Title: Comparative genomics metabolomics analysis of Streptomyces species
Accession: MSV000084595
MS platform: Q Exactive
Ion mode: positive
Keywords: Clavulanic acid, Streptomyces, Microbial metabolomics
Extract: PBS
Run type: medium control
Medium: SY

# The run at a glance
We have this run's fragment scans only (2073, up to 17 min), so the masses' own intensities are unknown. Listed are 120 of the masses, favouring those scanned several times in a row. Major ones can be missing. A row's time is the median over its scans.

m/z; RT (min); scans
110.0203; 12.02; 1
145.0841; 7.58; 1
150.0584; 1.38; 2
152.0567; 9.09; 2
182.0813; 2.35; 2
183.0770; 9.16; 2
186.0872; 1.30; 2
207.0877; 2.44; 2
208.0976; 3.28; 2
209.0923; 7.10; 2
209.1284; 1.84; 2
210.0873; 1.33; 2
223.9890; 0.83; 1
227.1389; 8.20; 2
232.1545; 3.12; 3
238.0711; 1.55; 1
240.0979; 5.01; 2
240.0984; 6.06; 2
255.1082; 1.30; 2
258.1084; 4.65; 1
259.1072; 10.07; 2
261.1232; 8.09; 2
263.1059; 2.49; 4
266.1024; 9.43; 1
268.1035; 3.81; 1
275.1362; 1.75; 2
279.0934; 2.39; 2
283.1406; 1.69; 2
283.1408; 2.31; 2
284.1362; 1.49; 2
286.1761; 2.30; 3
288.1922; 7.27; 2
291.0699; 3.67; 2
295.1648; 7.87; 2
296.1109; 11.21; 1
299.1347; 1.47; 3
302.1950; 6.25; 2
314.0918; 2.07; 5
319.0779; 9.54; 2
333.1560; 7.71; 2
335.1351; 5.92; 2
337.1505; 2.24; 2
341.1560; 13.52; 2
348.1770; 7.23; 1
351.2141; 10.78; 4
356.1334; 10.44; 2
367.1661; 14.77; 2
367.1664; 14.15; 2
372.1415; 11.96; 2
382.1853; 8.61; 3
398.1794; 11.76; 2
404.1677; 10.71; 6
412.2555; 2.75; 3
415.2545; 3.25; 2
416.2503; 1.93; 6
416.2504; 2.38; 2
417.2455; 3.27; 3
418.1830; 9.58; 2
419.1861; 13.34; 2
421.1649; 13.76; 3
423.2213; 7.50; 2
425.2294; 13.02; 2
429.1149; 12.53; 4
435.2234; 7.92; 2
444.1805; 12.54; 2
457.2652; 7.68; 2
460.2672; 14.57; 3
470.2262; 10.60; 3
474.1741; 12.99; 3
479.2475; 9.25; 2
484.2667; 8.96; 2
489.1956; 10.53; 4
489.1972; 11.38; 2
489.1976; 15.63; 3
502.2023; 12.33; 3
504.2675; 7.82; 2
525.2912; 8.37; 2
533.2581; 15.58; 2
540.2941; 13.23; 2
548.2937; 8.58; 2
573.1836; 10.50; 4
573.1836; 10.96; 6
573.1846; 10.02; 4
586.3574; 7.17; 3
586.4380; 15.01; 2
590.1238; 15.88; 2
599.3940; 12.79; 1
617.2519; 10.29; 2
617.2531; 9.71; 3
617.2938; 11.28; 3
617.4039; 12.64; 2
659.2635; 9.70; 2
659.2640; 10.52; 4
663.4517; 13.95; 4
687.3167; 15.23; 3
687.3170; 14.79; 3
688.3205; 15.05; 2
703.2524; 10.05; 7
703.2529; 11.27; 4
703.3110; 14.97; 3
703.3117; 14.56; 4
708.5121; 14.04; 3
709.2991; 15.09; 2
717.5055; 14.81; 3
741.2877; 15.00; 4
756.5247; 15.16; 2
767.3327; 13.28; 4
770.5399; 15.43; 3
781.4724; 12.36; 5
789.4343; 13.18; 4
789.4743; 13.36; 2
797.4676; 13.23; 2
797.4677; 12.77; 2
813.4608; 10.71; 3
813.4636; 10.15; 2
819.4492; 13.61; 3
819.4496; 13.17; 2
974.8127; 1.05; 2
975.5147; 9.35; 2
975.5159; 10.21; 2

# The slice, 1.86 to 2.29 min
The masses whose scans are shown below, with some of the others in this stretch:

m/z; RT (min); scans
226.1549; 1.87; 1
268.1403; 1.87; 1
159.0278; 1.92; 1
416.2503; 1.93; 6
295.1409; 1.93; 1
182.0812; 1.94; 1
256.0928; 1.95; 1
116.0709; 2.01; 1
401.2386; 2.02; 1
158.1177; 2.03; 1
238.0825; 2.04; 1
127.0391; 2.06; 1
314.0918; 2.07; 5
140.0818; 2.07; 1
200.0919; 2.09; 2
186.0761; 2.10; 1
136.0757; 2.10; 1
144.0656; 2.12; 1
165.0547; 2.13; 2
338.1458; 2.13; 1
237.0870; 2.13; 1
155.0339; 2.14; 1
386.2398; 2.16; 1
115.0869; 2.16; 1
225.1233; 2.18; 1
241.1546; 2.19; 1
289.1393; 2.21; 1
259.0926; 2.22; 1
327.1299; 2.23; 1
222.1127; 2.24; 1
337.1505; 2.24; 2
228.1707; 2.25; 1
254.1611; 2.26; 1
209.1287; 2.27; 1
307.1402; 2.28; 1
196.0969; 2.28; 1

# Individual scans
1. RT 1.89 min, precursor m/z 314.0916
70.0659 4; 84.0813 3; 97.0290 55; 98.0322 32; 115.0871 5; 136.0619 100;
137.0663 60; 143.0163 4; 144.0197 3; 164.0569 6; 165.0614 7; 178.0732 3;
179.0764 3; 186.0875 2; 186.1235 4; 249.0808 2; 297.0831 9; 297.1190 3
[M+H]+ of C11H15N5O4S; probably 5'-Deoxy-5'-(methylsulfinyl)adenosine, C[S+]([O-])CC1OC(n2cnc3c(N)ncnc32)C(O)C1O or a near isomer. (p = 0.71). Likely class: 5'-deoxyribonucleosides.
Peak formulas, by exact mass: 186.1235: C8H16N3O2+; 164.0569: C6H6N5O+; 136.0619: C5H6N5+; 115.0871: C5H11N2O+; 97.0290: C5H5O2+
Structure candidates for C11H15N5O4S [M+H]+, most likely first: 5'-Deoxy-5'-(methylsulfinyl)adenosine, C[S+]([O-])CC1OC(n2cnc3c(N)ncnc32)C(O)C1O (36%); something else (64%)

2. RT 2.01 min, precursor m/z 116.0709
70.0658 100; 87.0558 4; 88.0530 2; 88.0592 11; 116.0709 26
Ion C5H10NO2+, likely [M+H]+ of C5H9NO2; structure open. (p = 0.77).
Peak formulas, by exact mass: 116.0709: precursor; 70.0658: C4H8N+ (CH2O2 lost)
Structure candidates for C5H9NO2 [M+H]+, most likely first: Proline, O=C(O)C1CCCN1 (17%); Allylglycine, C=CCC(N)C(=O)O (3%); something else (80%)

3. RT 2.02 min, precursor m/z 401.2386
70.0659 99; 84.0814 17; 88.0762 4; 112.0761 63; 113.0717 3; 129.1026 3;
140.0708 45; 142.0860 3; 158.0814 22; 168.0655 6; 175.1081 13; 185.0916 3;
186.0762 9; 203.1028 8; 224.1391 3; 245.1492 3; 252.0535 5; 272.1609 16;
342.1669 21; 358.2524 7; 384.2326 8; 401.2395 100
Ion formula probably C18H33N4O6+. (p = 0.77).
Peak formulas, by exact mass: 401.2395: precursor; 342.1669: C15H24N3O6+ (C3H9N lost); 272.1609: C12H22N3O4+; 203.1028: C8H15N2O4+; 186.0762: C8H12NO4+; 175.1081: C7H15N2O3+; 168.0655: C8H10NO3+; 158.0814: C7H12NO3+; 140.0708: C7H10NO2+; 112.0761: C6H10NO+; 88.0762: C4H10NO+; 84.0814: C5H10N+; 70.0659: C4H8N+

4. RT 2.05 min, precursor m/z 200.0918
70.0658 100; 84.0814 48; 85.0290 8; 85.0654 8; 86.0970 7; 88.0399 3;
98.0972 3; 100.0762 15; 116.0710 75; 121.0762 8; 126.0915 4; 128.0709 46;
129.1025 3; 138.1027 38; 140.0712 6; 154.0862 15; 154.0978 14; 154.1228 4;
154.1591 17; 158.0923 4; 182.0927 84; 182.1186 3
Ion C9H14NO4+, likely [M+H]+ of C9H13NO4; structure open. (p = 0.81).
Peak formulas, by exact mass: 154.0862: C8H12NO2+ (CH2O2 lost); 140.0712: C7H10NO2+ (C2H4O2 lost); 128.0709: C6H10NO2+ (C3H4O2 lost); 116.0710: C5H10NO2+ (C4H4O2 lost); 100.0762: C5H10NO+; 86.0970: C5H12N+; 85.0654: C5H9O+; 85.0290: C4H5O2+; 84.0814: C5H10N+; 70.0658: C4H8N+

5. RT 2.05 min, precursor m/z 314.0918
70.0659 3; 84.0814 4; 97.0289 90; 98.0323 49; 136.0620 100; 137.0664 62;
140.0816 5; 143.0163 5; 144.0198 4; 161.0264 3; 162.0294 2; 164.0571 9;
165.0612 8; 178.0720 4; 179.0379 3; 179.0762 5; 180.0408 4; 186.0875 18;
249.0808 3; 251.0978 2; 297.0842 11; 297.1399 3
[M+H]+ of C11H15N5O4S; probably 5'-Deoxy-5'-(methylsulfinyl)adenosine, C[S+]([O-])CC1OC(n2cnc3c(N)ncnc32)C(O)C1O or a near isomer. (p = 0.71). Likely class: 5'-deoxyribonucleosides.
Peak formulas, by exact mass: 186.0875: C7H12N3O3+; 180.0408: C7H6N3O3+; 164.0571: C6H6N5O+; 143.0163: C6H7O2S+; 140.0816: C6H10N3O+; 136.0620: C5H6N5+; 97.0289: C5H5O2+
Structure candidates for C11H15N5O4S [M+H]+, most likely first: 5'-Deoxy-5'-(methylsulfinyl)adenosine, C[S+]([O-])CC1OC(n2cnc3c(N)ncnc32)C(O)C1O (36%); something else (64%)

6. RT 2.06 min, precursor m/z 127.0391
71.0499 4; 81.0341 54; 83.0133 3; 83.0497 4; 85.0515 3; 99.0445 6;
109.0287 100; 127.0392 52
Ion formula C6H7O3+; adduct and structure open. (p = 1.00).
Peak formulas, by exact mass: 127.0392: precursor; 109.0287: C6H5O2+ (H2O lost); 99.0445: C5H7O2+ (CO lost); 81.0341: C5H5O+ (CH2O2 lost); 71.0499: C4H7O+ (C2O2 lost)

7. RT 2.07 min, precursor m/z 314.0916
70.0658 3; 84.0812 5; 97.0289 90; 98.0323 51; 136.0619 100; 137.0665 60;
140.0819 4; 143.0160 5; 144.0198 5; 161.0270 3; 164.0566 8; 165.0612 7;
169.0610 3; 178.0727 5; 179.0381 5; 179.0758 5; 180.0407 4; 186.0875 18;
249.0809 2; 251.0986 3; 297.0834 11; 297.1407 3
[M+H]+ of C11H15N5O4S; probably 5'-Deoxy-5'-(methylsulfinyl)adenosine, C[S+]([O-])CC1OC(n2cnc3c(N)ncnc32)C(O)C1O or a near isomer. (p = 0.71). Likely class: 5'-deoxyribonucleosides.
Peak formulas, by exact mass: 186.0875: C7H12N3O3+; 180.0407: C7H6N3O3+; 178.0727: C7H8N5O+; 164.0566: C6H6N5O+; 143.0160: C6H7O2S+; 140.0819: C6H10N3O+; 136.0619: C5H6N5+; 97.0289: C5H5O2+; 84.0812: C5H10N+
Structure candidates for C11H15N5O4S [M+H]+, most likely first: 5'-Deoxy-5'-(methylsulfinyl)adenosine, C[S+]([O-])CC1OC(n2cnc3c(N)ncnc32)C(O)C1O (36%); something else (64%)

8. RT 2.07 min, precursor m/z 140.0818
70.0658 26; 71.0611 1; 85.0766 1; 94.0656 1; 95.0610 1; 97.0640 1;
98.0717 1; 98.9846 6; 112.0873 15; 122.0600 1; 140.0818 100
Ion C6H10N3O+, likely [M+H]+ of C6H9N3O; structure open. (p = 0.92).
Peak formulas, by exact mass: 140.0818: precursor; 112.0873: C5H10N3+ (CO lost); 71.0611: C3H7N2+ (C3H3NO lost); 70.0658: C4H8N+ (C2H2N2O lost)
Structure candidates for C6H9N3O [M+H]+, most likely first: 2-amino-5-ethylidene-1-methylimidazol-4-one, CC=C1C(=O)NC(=N)N1C (25%); something else (75%)

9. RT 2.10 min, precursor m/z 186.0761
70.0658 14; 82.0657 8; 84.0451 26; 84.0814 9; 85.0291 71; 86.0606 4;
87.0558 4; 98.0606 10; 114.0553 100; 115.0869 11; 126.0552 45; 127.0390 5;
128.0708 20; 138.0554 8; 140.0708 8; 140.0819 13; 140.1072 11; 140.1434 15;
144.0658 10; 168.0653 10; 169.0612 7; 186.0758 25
Ion formula C8H12NO4+; adduct and structure open. (p = 1.00).
Peak formulas, by exact mass: 186.0758: precursor; 168.0653: C8H10NO3+ (H2O lost); 144.0658: C6H10NO3+ (C2H2O lost); 140.0708: C7H10NO2+ (CH2O2 lost); 138.0554: C7H8NO2+ (CH4O2 lost); 128.0708: C6H10NO2+ (C2H2O2 lost); 127.0390: C6H7O3+ (C2H5NO lost); 126.0552: C6H8NO2+ (C2H4O2 lost); 114.0553: C5H8NO2+ (C3H4O2 lost); 98.0606: C5H8NO+ (C3H4O3 lost); 86.0606: C4H8NO+; 85.0291: C4H5O2+; 84.0814: C5H10N+; 84.0451: C4H6NO+; 82.0657: C5H8N+; 70.0658: C4H8N+

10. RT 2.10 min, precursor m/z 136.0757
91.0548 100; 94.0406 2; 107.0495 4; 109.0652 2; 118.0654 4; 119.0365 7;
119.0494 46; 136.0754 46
Ion formula C8H10NO+; adduct and structure open. (p = 1.00).
Peak formulas, by exact mass: 136.0754: precursor; 119.0494: C8H7O+ (NH3 lost); 118.0654: C8H8N+ (H2O lost); 91.0548: C7H7+ (CH3NO lost)

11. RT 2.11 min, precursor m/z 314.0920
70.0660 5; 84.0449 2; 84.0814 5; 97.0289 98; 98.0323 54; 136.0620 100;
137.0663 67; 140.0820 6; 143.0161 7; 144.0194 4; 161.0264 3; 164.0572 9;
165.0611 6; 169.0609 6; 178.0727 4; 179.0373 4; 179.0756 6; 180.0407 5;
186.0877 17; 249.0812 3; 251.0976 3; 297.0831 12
[M+H]+ of C11H15N5O4S; probably 5'-Deoxy-5'-(methylsulfinyl)adenosine, C[S+]([O-])CC1OC(n2cnc3c(N)ncnc32)C(O)C1O or a near isomer. (p = 0.71).
Peak formulas, by exact mass: 186.0877: C7H12N3O3+; 180.0407: C7H6N3O3+; 179.0373: C6H11O4S+; 169.0609: C7H9N2O3+; 164.0572: C6H6N5O+; 143.0161: C6H7O2S+; 140.0820: C6H10N3O+; 136.0620: C5H6N5+; 97.0289: C5H5O2+; 84.0814: C5H10N+; 70.0660: C4H8N+
Structure candidates for C11H15N5O4S [M+H]+, most likely first: 5'-Deoxy-5'-(methylsulfinyl)adenosine, C[S+]([O-])CC1OC(n2cnc3c(N)ncnc32)C(O)C1O (36%); something else (64%)

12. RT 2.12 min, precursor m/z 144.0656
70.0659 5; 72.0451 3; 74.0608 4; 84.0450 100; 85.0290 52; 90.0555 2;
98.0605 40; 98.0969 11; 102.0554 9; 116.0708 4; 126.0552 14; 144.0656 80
Ion formula C6H10NO3+; adduct and structure open. (p = 1.00).
Peak formulas, by exact mass: 144.0656: precursor; 126.0552: C6H8NO2+ (H2O lost); 116.0708: C5H10NO2+ (CO lost); 102.0554: C4H8NO2+ (C2H2O lost); 98.0605: C5H8NO+ (CH2O2 lost); 85.0290: C4H5O2+ (C2H5NO lost); 84.0450: C4H6NO+ (C2H4O2 lost); 70.0659: C4H8N+ (C2H2O3 lost)

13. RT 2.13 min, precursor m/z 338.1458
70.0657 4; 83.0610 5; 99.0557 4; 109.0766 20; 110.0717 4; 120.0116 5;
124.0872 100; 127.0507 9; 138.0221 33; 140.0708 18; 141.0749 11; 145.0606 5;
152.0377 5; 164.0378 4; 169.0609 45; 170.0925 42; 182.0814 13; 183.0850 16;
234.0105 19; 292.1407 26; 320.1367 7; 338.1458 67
Ion C14H20N5O5+, likely [M+H]+ of C14H19N5O5; structure open. (p = 0.77).
Peak formulas, by exact mass: 338.1458: precursor; 320.1367: C14H18N5O4+ (H2O lost); 292.1407: C13H18N5O3+ (CH2O2 lost); 182.0814: C9H12NO3+; 170.0925: C7H12N3O2+; 169.0609: C7H9N2O3+; 145.0606: C5H9N2O3+; 140.0708: C7H10NO2+; 127.0507: C5H7N2O2+; 124.0872: C6H10N3+; 110.0717: C5H8N3+; 109.0766: C6H9N2+; 99.0557: C4H7N2O+; 83.0610: C4H7N2+

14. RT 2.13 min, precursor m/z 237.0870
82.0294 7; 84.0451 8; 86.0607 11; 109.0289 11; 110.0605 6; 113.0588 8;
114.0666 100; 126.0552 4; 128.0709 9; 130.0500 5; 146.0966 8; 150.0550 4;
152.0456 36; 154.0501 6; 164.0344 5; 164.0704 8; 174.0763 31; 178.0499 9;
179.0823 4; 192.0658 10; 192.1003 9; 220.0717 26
Ion formula probably C11H13N2O4+.

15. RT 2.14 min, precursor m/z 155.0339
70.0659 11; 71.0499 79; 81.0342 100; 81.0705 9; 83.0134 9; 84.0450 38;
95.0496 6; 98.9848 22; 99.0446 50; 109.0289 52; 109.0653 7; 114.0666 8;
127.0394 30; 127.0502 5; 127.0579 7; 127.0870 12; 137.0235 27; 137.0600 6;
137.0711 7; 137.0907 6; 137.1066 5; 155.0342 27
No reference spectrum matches. No formula scored well. Losses from the precursor: H2O to 137.0235, CO to 127.0394, CH2O2 to 109.0289, C2H2O3 to 81.0342. By mass alone: 127.0394 C6H7O3+, 109.0289 C6H5O2+, 99.0446 C5H7O2+, 95.0496 C6H7O+, 83.0134 C4H3O2+, 81.0342 C5H5O+, 71.0499 C4H7O+.

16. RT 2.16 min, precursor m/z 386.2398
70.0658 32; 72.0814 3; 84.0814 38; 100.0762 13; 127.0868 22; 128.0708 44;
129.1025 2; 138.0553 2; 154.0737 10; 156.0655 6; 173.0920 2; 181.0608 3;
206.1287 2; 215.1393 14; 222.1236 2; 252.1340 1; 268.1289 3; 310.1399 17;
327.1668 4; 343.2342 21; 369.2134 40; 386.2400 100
Ion formula C17H32N5O5+; adduct and structure open. (p = 0.98).
Peak formulas, by exact mass: 386.2400: precursor; 369.2134: C17H29N4O5+ (NH3 lost); 343.2342: C16H31N4O4+ (HNCO lost); 327.1668: C14H23N4O5+ (C3H9N lost); 268.1289: C12H18N3O4+; 222.1236: C11H16N3O2+; 215.1393: C10H19N2O3+; 181.0608: C8H9N2O3+; 173.0920: C7H13N2O3+; 156.0655: C7H10NO3+; 154.0737: C7H10N2O2+•; 138.0553: C7H8NO2+; 128.0708: C6H10NO2+; 127.0868: C6H11N2O+; 100.0762: C5H10NO+; 84.0814: C5H10N+; 72.0814: C4H10N+; 70.0658: C4H8N+

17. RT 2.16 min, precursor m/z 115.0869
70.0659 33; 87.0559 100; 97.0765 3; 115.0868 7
Ion C5H11N2O+, likely [M+H]+ of C5H10N2O; structure open. (p = 0.76).
Peak formulas, by exact mass: 115.0868: precursor; 87.0559: C3H7N2O+ (C2H4 lost); 70.0659: C4H8N+ (CH3NO lost)
Structure candidates, most likely first: (5-methyl-4,5-dihydro-1H-imidazol-4-yl)methanol, CC1NC=NC1CO as [M+H]+ (7%); Ornithine, NCCCC(N)C(=O)O as [M+H-H2O]+ (4%); something else (89%)

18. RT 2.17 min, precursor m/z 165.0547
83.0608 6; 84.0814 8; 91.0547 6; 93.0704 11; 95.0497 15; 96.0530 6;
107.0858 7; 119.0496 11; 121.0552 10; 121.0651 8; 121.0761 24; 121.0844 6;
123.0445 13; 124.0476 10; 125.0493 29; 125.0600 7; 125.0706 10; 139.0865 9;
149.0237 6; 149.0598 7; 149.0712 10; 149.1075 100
Ion formula probably C9H9O3+. Much of the strong signal is not assigned to this ion.

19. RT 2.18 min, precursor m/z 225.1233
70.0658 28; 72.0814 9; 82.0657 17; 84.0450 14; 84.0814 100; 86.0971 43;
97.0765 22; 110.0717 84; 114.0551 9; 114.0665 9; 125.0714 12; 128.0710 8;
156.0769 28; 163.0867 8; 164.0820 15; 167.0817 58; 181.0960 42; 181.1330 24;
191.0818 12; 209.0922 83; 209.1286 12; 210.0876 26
Ion C11H17N2O3+, likely [M+H]+ of C11H16N2O3; structure open. A better scan would help confirm this. (p = 0.75).
Peak formulas, by exact mass: 209.0922: C10H13N2O3+ (CH4 lost); 191.0818: C10H11N2O2+; 181.1330: C10H17N2O+ (CO2 lost); 167.0817: C8H11N2O2+ (C3H6O lost); 163.0867: C9H11N2O+ (C2H6O2 lost); 128.0710: C6H10NO2+ (C5H7NO lost); 125.0714: C6H9N2O+; 114.0551: C5H8NO2+; 97.0765: C5H9N2+; 86.0971: C5H12N+; 84.0814: C5H10N+; 84.0450: C4H6NO+; 82.0657: C5H8N+; 72.0814: C4H10N+; 70.0658: C4H8N+

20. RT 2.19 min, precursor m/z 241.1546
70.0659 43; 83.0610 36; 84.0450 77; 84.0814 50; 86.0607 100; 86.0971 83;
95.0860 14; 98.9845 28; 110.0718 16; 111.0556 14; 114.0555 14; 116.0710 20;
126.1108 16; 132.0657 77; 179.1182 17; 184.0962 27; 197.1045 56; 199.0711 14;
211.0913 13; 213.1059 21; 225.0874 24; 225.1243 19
Ion C12H21N2O3+, likely [M+H]+ of C12H20N2O3; structure open. (p = 0.74).
Peak formulas, by exact mass: 225.1243: C11H17N2O3+ (CH4 lost); 197.1045: C10H15NO3+•; 184.0962: C9H14NO3+ (C3H7N lost); 179.1182: C10H15N2O+ (C2H6O2 lost); 132.0657: C5H10NO3+; 116.0710: C5H10NO2+; 114.0555: C5H8NO2+; 111.0556: C5H7N2O+; 95.0860: C7H11+; 86.0971: C5H12N+; 86.0607: C4H8NO+; 84.0814: C5H10N+; 84.0450: C4H6NO+; 83.0610: C4H7N2+; 70.0659: C4H8N+
Structure candidates, most likely first: Tetrabarbital, CCCC(CC)C1(CC)C(=O)NC(=O)NC1=O as [M+H]+ (34%); Gln-C7:0, CCCCCCC(=O)NC(CCC(N)=O)C(=O)O as [M+H-H2O]+ (6%); something else (60%)

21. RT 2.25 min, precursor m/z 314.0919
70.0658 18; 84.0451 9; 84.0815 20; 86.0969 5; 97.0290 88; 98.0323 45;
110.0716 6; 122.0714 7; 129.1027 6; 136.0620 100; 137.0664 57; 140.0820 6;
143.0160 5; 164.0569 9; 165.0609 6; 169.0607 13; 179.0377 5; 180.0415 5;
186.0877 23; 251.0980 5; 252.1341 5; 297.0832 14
Tentatively 5'-Deoxy-5'-(methylsulfinyl)adenosine, C[S+]([O-])CC1OC(n2cnc3c(N)ncnc32)C(O)C1O or a related isomer (C11H15N5O4S, [M+H]+). (p = 0.69). Likely class: 5'-deoxyribonucleosides.
Peak formulas, by exact mass: 186.0877: C7H12N3O3+; 180.0415: C7H6N3O3+; 179.0377: C6H11O4S+; 169.0607: C7H9N2O3+; 164.0569: C6H6N5O+; 143.0160: C6H7O2S+; 140.0820: C6H10N3O+; 136.0620: C5H6N5+; 129.1027: C6H13N2O+; 122.0714: C6H8N3+; 110.0716: C5H8N3+; 97.0290: C5H5O2+; 86.0969: C5H12N+; 84.0815: C5H10N+; 84.0451: C4H6NO+; 70.0658: C4H8N+
Structure candidates for C11H15N5O4S [M+H]+, most likely first: 5'-Deoxy-5'-(methylsulfinyl)adenosine, C[S+]([O-])CC1OC(n2cnc3c(N)ncnc32)C(O)C1O (35%); something else (65%)

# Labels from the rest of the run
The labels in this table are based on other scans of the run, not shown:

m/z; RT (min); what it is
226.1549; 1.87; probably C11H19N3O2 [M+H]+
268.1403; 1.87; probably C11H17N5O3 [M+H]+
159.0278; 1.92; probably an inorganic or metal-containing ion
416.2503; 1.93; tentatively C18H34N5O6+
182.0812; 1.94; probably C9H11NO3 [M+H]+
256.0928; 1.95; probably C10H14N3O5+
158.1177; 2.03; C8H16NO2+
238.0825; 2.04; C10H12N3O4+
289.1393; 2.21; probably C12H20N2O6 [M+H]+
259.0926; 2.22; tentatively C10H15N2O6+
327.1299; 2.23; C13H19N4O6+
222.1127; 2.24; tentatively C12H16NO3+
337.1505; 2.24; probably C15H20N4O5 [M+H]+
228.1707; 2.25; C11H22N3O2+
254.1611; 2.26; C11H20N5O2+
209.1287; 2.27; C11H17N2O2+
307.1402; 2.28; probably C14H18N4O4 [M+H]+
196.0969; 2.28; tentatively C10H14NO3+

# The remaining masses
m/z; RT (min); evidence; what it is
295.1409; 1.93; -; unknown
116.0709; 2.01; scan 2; probably C5H9NO2 [M+H]+
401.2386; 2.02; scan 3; tentatively C18H33N4O6+
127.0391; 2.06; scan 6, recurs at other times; C6H7O3+ (perhaps background, or a peak's tail)
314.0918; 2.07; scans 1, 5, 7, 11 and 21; likely 5'-Deoxy-5'-(methylsulfinyl)adenosine or an isomer, C11H15N5O4S [M+H]+
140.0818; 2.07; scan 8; probably C6H9N3O [M+H]+
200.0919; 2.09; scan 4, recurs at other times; probably C9H13NO4 [M+H]+ (perhaps background, or a peak's tail)
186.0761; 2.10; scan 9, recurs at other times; C8H12NO4+ (perhaps background, or a peak's tail)
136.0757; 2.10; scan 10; C8H10NO+
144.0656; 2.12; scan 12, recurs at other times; C6H10NO3+ (perhaps background, or a peak's tail)
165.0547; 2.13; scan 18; tentatively C9H9O3+ (the spectrum may be mixed)
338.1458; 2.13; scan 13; probably C14H19N5O5 [M+H]+
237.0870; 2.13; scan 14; tentatively C11H13N2O4+
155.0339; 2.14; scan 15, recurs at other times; unknown (perhaps background, or a peak's tail)
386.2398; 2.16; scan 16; C17H32N5O5+
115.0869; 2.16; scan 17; probably C5H10N2O [M+H]+
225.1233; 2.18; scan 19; probably C11H16N2O3 [M+H]+
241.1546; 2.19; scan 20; probably C12H20N2O3 [M+H]+